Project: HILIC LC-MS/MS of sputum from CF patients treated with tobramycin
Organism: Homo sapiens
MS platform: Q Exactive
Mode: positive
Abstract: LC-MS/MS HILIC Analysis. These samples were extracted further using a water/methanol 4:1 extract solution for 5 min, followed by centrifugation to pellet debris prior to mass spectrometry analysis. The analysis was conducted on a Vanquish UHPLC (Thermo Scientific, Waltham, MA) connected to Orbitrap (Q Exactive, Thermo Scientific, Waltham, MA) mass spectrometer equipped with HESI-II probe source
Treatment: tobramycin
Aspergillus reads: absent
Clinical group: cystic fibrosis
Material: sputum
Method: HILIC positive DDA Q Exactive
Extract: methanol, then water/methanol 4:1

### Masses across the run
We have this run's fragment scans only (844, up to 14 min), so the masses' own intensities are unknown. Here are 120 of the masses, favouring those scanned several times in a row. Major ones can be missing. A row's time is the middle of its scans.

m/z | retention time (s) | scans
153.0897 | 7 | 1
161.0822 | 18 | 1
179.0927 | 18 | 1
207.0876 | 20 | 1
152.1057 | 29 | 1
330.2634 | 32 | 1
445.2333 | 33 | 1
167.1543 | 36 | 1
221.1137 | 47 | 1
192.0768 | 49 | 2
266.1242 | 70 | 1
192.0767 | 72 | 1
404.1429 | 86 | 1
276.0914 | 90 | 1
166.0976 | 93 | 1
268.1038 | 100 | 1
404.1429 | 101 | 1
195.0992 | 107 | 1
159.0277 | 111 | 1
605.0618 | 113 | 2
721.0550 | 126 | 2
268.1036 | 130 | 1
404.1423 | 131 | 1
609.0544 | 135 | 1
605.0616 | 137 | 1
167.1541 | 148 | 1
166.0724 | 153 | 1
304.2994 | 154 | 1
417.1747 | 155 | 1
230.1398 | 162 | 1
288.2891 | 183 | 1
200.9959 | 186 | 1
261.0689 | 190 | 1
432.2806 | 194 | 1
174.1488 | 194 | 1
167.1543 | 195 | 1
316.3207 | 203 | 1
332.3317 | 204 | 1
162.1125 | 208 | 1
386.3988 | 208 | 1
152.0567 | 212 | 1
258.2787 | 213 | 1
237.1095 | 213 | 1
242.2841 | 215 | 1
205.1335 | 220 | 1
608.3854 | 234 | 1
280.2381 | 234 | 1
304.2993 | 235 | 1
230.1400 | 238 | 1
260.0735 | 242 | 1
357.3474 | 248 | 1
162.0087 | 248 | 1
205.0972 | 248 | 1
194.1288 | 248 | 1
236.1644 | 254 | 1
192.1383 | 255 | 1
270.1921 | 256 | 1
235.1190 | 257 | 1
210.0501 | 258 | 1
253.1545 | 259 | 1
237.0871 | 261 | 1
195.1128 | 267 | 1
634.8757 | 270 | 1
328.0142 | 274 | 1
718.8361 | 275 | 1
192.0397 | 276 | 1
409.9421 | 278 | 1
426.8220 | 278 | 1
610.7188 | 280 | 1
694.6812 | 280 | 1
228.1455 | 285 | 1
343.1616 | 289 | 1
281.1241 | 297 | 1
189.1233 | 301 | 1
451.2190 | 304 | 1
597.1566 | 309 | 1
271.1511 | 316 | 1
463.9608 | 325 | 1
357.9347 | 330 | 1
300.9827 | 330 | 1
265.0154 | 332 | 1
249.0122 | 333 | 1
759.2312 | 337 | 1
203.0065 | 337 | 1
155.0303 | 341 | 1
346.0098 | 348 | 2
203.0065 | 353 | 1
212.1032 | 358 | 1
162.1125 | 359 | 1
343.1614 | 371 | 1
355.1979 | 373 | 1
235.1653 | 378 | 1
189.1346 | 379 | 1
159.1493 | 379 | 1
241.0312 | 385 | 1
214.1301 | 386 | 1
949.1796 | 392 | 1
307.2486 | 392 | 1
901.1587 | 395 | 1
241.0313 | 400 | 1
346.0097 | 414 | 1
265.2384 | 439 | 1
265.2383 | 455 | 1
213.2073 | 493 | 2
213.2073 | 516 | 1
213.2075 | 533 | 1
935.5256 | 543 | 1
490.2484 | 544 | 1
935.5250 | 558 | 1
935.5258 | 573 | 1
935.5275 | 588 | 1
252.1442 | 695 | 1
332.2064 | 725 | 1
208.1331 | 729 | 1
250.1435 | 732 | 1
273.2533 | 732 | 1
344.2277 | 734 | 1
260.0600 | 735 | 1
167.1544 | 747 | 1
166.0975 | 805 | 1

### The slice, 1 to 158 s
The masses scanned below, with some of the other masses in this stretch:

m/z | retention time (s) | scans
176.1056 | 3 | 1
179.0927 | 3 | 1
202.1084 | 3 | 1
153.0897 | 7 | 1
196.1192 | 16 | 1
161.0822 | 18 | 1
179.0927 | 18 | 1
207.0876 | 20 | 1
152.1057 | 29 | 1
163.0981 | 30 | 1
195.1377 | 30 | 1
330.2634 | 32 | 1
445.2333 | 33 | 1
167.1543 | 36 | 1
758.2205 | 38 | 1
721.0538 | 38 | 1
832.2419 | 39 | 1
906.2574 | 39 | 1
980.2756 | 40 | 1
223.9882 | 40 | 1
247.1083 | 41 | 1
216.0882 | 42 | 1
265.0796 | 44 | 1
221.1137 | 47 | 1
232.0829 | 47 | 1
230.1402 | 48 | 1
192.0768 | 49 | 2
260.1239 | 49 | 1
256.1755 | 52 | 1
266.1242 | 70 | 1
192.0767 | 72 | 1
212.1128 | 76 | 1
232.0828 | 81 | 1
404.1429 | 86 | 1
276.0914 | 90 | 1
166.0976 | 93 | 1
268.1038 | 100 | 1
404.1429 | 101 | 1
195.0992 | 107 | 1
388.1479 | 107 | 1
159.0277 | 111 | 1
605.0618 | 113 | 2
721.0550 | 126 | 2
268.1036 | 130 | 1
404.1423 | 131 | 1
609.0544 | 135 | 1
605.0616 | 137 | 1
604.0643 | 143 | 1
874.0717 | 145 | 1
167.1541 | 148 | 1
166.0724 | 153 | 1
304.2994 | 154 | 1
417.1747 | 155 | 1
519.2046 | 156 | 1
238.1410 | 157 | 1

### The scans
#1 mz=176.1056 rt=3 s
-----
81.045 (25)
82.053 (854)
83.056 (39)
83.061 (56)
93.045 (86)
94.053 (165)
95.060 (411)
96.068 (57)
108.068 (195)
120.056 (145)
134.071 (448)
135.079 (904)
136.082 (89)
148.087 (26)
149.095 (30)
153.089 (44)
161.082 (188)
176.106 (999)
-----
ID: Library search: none. No confident formula. Fragments with one fitting formula: 161.082 C8H9N4+, 134.071 C7H8N3+, 120.056 C6H6N3+.

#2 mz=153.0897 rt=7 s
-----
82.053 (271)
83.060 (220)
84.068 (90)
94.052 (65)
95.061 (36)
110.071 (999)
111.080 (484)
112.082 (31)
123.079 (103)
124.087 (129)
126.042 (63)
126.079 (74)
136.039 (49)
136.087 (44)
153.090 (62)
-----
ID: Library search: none. No confident formula. Losses from the precursor: CH2O to 123.079, C2H2O to 111.080. Fragments with one fitting formula: 124.087 C6H10N3+, 110.071 C5H8N3+, 83.060 C4H7N2+. Often a marker: 110.071 (histidine immonium); isomers are possible.

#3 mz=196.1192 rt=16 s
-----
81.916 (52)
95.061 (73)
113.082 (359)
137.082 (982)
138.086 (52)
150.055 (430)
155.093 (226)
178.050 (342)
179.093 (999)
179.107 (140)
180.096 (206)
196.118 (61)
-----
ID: C8H14N5O+; most likely C8H13N5O as [M+H]+. No structure assigned.
Peaks:
- m/z 95.061 C5H7N2+
- m/z 113.082 C4H9N4+ loss of C4H5NO
- m/z 137.082 C6H9N4+ loss of C2H5NO
- m/z 155.093 C6H11N4O+ loss of C2H3N
- m/z 179.093 C8H11N4O+ loss of NH3
- m/z 196.118 C8H14N5O+ (precursor)

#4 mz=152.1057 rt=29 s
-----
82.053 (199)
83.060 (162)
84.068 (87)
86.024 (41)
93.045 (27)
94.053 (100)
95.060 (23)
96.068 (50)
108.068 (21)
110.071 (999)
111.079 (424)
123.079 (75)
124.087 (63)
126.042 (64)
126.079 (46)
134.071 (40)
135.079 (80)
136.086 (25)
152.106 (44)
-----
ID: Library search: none. No confident formula. Fragments with one fitting formula: 124.087 C6H10N3+, 110.071 C5H8N3+, 83.060 C4H7N2+. Often a marker: 110.071 (histidine immonium); isomers are possible.

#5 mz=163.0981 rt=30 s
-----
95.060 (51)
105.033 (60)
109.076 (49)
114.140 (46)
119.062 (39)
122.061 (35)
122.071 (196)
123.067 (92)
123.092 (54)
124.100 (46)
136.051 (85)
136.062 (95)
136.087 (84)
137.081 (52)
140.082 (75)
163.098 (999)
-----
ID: The ion is C8H11N4+. This scan alone may not settle the call.
Peaks:
- m/z 95.060 C5H7N2+ loss of C3H4N2
- m/z 109.076 C6H9N2+ loss of C2H2N2
- m/z 122.071 C6H8N3+ loss of C2H3N
- m/z 123.067 C5H7N4+ loss of C3H4
- m/z 123.092 C7H11N2+ loss of CN2
- m/z 136.087 C7H10N3+ loss of HCN
- m/z 137.081 C6H9N4+ loss of C2H2
- m/z 163.098 C8H11N4+ (precursor)

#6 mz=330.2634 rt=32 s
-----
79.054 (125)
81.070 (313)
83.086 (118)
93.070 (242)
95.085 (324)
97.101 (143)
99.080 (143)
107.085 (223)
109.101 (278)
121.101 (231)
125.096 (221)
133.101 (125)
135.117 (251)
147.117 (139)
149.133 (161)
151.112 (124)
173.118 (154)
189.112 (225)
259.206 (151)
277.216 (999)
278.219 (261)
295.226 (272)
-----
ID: The ion is C18H36NO4+. This scan alone may not settle the call.
Peaks:
- m/z 79.054 C6H7+
- m/z 81.070 C6H9+
- m/z 83.086 C6H11+
- m/z 93.070 C7H9+
- m/z 95.085 C7H11+
- m/z 97.101 C7H13+
- m/z 99.080 C6H11O+
- m/z 107.085 C8H11+
- m/z 109.101 C8H13+
- m/z 121.101 C9H13+
- m/z 125.096 C8H13O+
- m/z 133.101 C10H13+
- m/z 135.117 C10H15+
- m/z 147.117 C11H15+
- m/z 149.133 C11H17+
- m/z 151.112 C10H15O+
- m/z 173.118 C9H17O3+
- m/z 189.112 C9H17O4+
- m/z 259.206 C18H27O+
- m/z 277.216 C18H29O2+ loss of 2 H2O + NH3
- m/z 295.226 C18H31O3+ loss of H2O + NH3

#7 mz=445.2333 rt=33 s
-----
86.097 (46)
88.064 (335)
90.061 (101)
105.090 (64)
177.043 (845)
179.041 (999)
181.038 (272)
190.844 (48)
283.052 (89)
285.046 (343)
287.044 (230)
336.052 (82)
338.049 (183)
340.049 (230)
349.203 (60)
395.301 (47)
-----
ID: Best ion formula, uncertain: C24H33N2O6+. This ion alone may not settle the call. Some main peaks are unassigned, so the spectrum may be mixed.

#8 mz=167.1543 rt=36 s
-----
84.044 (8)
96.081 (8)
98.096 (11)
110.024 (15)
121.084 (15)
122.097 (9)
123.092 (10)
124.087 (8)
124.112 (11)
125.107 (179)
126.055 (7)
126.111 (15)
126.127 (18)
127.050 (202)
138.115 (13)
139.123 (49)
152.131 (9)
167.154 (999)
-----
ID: The ion is C10H19N2+.
Peaks:
- m/z 96.081 C6H10N+ loss of C4H9N
- m/z 98.096 C6H12N+ loss of C4H7N
- m/z 122.097 C8H12N+ loss of C2H7N
- m/z 123.092 C7H11N2+ loss of C3H8
- m/z 124.112 C8H14N+ loss of C2H5N
- m/z 125.107 C7H13N2+ loss of C3H6
- m/z 126.127 C8H16N+ loss of C2H3N
- m/z 139.123 C8H15N2+ loss of C2H4
- m/z 167.154 C10H19N2+ (precursor)

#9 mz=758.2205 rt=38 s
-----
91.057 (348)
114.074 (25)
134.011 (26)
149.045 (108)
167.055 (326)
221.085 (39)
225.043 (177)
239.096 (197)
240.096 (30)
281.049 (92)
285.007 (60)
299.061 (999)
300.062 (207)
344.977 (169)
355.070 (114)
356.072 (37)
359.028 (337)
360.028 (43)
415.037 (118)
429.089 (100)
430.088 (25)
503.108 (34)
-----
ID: Likely siloxane background ion.

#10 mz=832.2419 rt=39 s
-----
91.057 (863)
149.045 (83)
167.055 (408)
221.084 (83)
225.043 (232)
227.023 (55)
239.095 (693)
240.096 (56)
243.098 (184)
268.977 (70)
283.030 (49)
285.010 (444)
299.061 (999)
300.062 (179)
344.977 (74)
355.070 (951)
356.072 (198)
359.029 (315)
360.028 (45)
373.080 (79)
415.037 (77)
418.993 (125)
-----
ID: Likely siloxane background ion.

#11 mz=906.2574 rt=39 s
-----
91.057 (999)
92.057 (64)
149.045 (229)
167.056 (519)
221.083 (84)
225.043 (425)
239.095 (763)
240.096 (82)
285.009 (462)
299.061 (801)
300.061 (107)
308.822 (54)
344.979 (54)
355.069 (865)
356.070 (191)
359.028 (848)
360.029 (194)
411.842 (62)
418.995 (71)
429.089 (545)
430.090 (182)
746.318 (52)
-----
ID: Likely siloxane background ion.

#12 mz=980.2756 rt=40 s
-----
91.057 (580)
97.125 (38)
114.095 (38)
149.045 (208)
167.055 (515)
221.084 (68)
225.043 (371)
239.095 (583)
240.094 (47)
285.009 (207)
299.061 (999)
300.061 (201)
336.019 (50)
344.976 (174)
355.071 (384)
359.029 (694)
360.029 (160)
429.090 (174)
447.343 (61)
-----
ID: Likely siloxane background ion.

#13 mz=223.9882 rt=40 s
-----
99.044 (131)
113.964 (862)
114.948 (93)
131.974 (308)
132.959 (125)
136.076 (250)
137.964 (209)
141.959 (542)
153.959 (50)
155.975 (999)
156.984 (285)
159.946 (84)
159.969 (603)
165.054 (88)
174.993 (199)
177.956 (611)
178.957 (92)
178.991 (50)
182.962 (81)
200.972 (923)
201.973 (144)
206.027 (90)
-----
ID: Likely inorganic or metal-containing ion.

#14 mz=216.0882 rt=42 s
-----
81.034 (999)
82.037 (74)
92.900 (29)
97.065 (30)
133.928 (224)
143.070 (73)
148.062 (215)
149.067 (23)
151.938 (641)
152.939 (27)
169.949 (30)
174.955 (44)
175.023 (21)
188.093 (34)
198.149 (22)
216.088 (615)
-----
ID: [M+H]+ of C10H9N5O; probably kinetin, c1coc(CNc2[nH]cnc3ncnc2-3)c1 or a near isomer. Likely class: Imidazopyrimidines.
Chance of each structure for C10H9N5O [M+H]+:
- 0.37 kinetin, c1coc(CNc2[nH]cnc3ncnc2-3)c1
- 0.04 N-(furan-2-ylmethyl)-1H-pyrazolo[5,4-d]pyrimidin-4-amine, c1coc(CN=c2ncnc3[nH][nH]cc2-3)c1
- 0.04 3-(furan-2-ylmethyl)-7H-purin-6-imine, N=c1ncn(Cc2ccco2)c2nc[nH]c12
- 0.55 not listed
Peaks:
- m/z 81.034 C5H5O+
- m/z 148.062 C6H6N5+ loss of C4H4O
- m/z 216.088 C10H10N5O+ (precursor)

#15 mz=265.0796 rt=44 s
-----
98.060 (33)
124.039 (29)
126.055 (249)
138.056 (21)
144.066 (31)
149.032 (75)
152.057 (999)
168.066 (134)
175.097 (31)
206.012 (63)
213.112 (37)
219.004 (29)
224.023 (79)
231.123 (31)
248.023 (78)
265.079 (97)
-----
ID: The ion is C10H14N2NaO5+. This ion alone may not settle the call.

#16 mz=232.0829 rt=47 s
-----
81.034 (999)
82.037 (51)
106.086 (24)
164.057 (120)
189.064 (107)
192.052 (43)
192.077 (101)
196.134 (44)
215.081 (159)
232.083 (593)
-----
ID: Best ion formula, uncertain: C10H10N5O2+.
Peaks:
- m/z 81.034 C5H5O+
- m/z 164.057 C6H6N5O+ loss of C4H4O
- m/z 189.064 C8H7N5O+•
- m/z 192.052 C7H6N5O2+ loss of C3H4
- m/z 192.077 C9H10N3O2+ loss of CN2
- m/z 232.083 C10H10N5O2+ (precursor)

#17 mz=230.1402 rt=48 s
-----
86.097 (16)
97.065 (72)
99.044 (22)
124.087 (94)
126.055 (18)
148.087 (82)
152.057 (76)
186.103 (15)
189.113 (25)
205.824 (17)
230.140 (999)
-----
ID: The ion is C12H16N5+. This scan alone may not settle the call.
Peaks:
- m/z 86.097 C5H12N+
- m/z 124.087 C6H10N3+
- m/z 148.087 C8H10N3+ loss of C4H6N2
- m/z 186.103 C11H12N3+ loss of CH4N2
- m/z 189.113 C10H13N4+ loss of C2H3N
- m/z 230.140 C12H16N5+ (precursor)

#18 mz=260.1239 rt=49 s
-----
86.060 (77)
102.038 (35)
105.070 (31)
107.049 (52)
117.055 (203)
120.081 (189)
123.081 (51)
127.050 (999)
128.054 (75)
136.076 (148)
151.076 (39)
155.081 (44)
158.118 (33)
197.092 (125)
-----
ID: Likely Thymidine, Cc1cn(C2CC(O)C(CO)O2)c(=O)[nH]c1=O (C10H14N2O5, [M+NH4]+).
Chance of each structure for C10H14N2O5 [M+NH4]+:
- 0.73 Thymidine, Cc1cn(C2CC(O)C(CO)O2)c(=O)[nH]c1=O
- 0.27 not listed
Peaks:
- m/z 86.060 C4H8NO+
- m/z 107.049 C7H7O+
- m/z 117.055 C5H9O3+
- m/z 120.081 C8H10N+
- m/z 123.081 C8H11O+
- m/z 127.050 C5H7N2O2+
- m/z 136.076 C8H10NO+
- m/z 155.081 C7H11N2O2+
- m/z 197.092 C9H13N2O3+ loss of CH5NO2

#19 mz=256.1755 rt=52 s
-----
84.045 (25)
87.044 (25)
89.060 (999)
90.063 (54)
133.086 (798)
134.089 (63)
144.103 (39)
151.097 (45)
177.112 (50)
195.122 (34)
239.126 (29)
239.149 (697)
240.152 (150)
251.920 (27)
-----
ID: [M+NH4]+ of C10H22O6; best candidate, uncertain: pentaethylene glycol, OCCOCCOCCOCCOCCO.
Chance of each structure for C10H22O6 [M+NH4]+:
- 0.52 pentaethylene glycol, OCCOCCOCCOCCOCCO
- 0.48 not listed
Peaks:
- m/z 89.060 C4H9O2+
- m/z 133.086 C6H13O3+
- m/z 151.097 C6H15O4+
- m/z 177.112 C8H17O4+
- m/z 239.149 C10H23O6+ loss of NH3

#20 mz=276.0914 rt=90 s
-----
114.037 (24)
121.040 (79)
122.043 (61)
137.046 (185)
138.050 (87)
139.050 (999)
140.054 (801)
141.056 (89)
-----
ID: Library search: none. No confident formula. Fragments with one fitting formula: 137.046 C5H5N4O+.

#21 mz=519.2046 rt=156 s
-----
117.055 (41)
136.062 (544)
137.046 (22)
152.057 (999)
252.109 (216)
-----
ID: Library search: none. Ranked ion formulas (unconfirmed): C19H31N6O11+, score 0.19. Fragments with one fitting formula: 136.062 C5H6N5+. Often a marker: 136.062 (protonated adenine); isomers are possible.

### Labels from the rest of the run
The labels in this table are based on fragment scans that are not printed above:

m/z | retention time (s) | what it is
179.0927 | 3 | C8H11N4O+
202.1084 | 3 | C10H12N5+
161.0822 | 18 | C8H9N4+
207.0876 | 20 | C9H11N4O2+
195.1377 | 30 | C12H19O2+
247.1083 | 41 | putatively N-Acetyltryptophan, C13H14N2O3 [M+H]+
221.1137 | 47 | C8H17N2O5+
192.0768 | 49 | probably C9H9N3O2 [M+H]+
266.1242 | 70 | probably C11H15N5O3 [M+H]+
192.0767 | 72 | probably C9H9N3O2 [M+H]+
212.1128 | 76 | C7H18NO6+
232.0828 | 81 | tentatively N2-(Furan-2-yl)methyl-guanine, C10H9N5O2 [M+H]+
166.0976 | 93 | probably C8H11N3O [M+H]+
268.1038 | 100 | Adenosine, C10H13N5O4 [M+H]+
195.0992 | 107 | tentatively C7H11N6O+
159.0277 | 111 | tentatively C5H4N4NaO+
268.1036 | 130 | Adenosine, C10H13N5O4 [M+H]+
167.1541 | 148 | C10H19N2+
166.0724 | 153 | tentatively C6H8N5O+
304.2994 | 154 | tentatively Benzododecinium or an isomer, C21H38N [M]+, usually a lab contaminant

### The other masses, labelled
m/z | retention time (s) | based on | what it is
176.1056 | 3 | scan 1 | unknown
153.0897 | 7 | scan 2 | unknown
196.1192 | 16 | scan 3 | probably C8H13N5O [M+H]+
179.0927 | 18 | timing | probably [M+H-NH3]+ of the molecule that gives 196.1192 (C8H13N5O)
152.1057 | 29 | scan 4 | unknown
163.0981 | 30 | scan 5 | probably C8H11N4+
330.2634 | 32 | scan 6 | probably C18H36NO4+
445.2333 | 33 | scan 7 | tentatively C24H33N2O6+ (the spectrum may be mixed)
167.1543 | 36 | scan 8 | C10H19N2+
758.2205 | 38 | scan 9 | probably a siloxane background ion
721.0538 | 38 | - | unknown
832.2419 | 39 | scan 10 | probably a siloxane background ion
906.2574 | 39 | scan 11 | probably a siloxane background ion
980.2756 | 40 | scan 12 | probably a siloxane background ion
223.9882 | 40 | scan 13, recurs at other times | probably an inorganic or metal-containing ion (perhaps background, or a peak's tail)
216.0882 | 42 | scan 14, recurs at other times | likely kinetin or an isomer, C10H9N5O [M+H]+ (perhaps background, or a peak's tail)
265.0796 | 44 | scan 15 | probably C10H14N2NaO5+
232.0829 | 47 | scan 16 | tentatively C10H10N5O2+
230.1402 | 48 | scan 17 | probably C12H16N5+
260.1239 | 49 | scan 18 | likely Thymidine, C10H14N2O5 [M+NH4]+
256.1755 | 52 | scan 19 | tentatively pentaethylene glycol, C10H22O6 [M+NH4]+, usually a lab contaminant
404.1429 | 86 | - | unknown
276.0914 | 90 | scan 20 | unknown
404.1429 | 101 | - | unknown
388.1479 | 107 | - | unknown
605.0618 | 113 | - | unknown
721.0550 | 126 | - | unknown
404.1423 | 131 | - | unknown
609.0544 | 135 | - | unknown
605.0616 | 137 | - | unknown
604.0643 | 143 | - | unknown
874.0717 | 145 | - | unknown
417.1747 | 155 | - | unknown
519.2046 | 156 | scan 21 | unknown
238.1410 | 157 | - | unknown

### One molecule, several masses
- At 16 s, 2 masses probably come from one molecule, C8H13N5O: 196.1192 [M+H]+ and 179.0927 [M+H-NH3]+.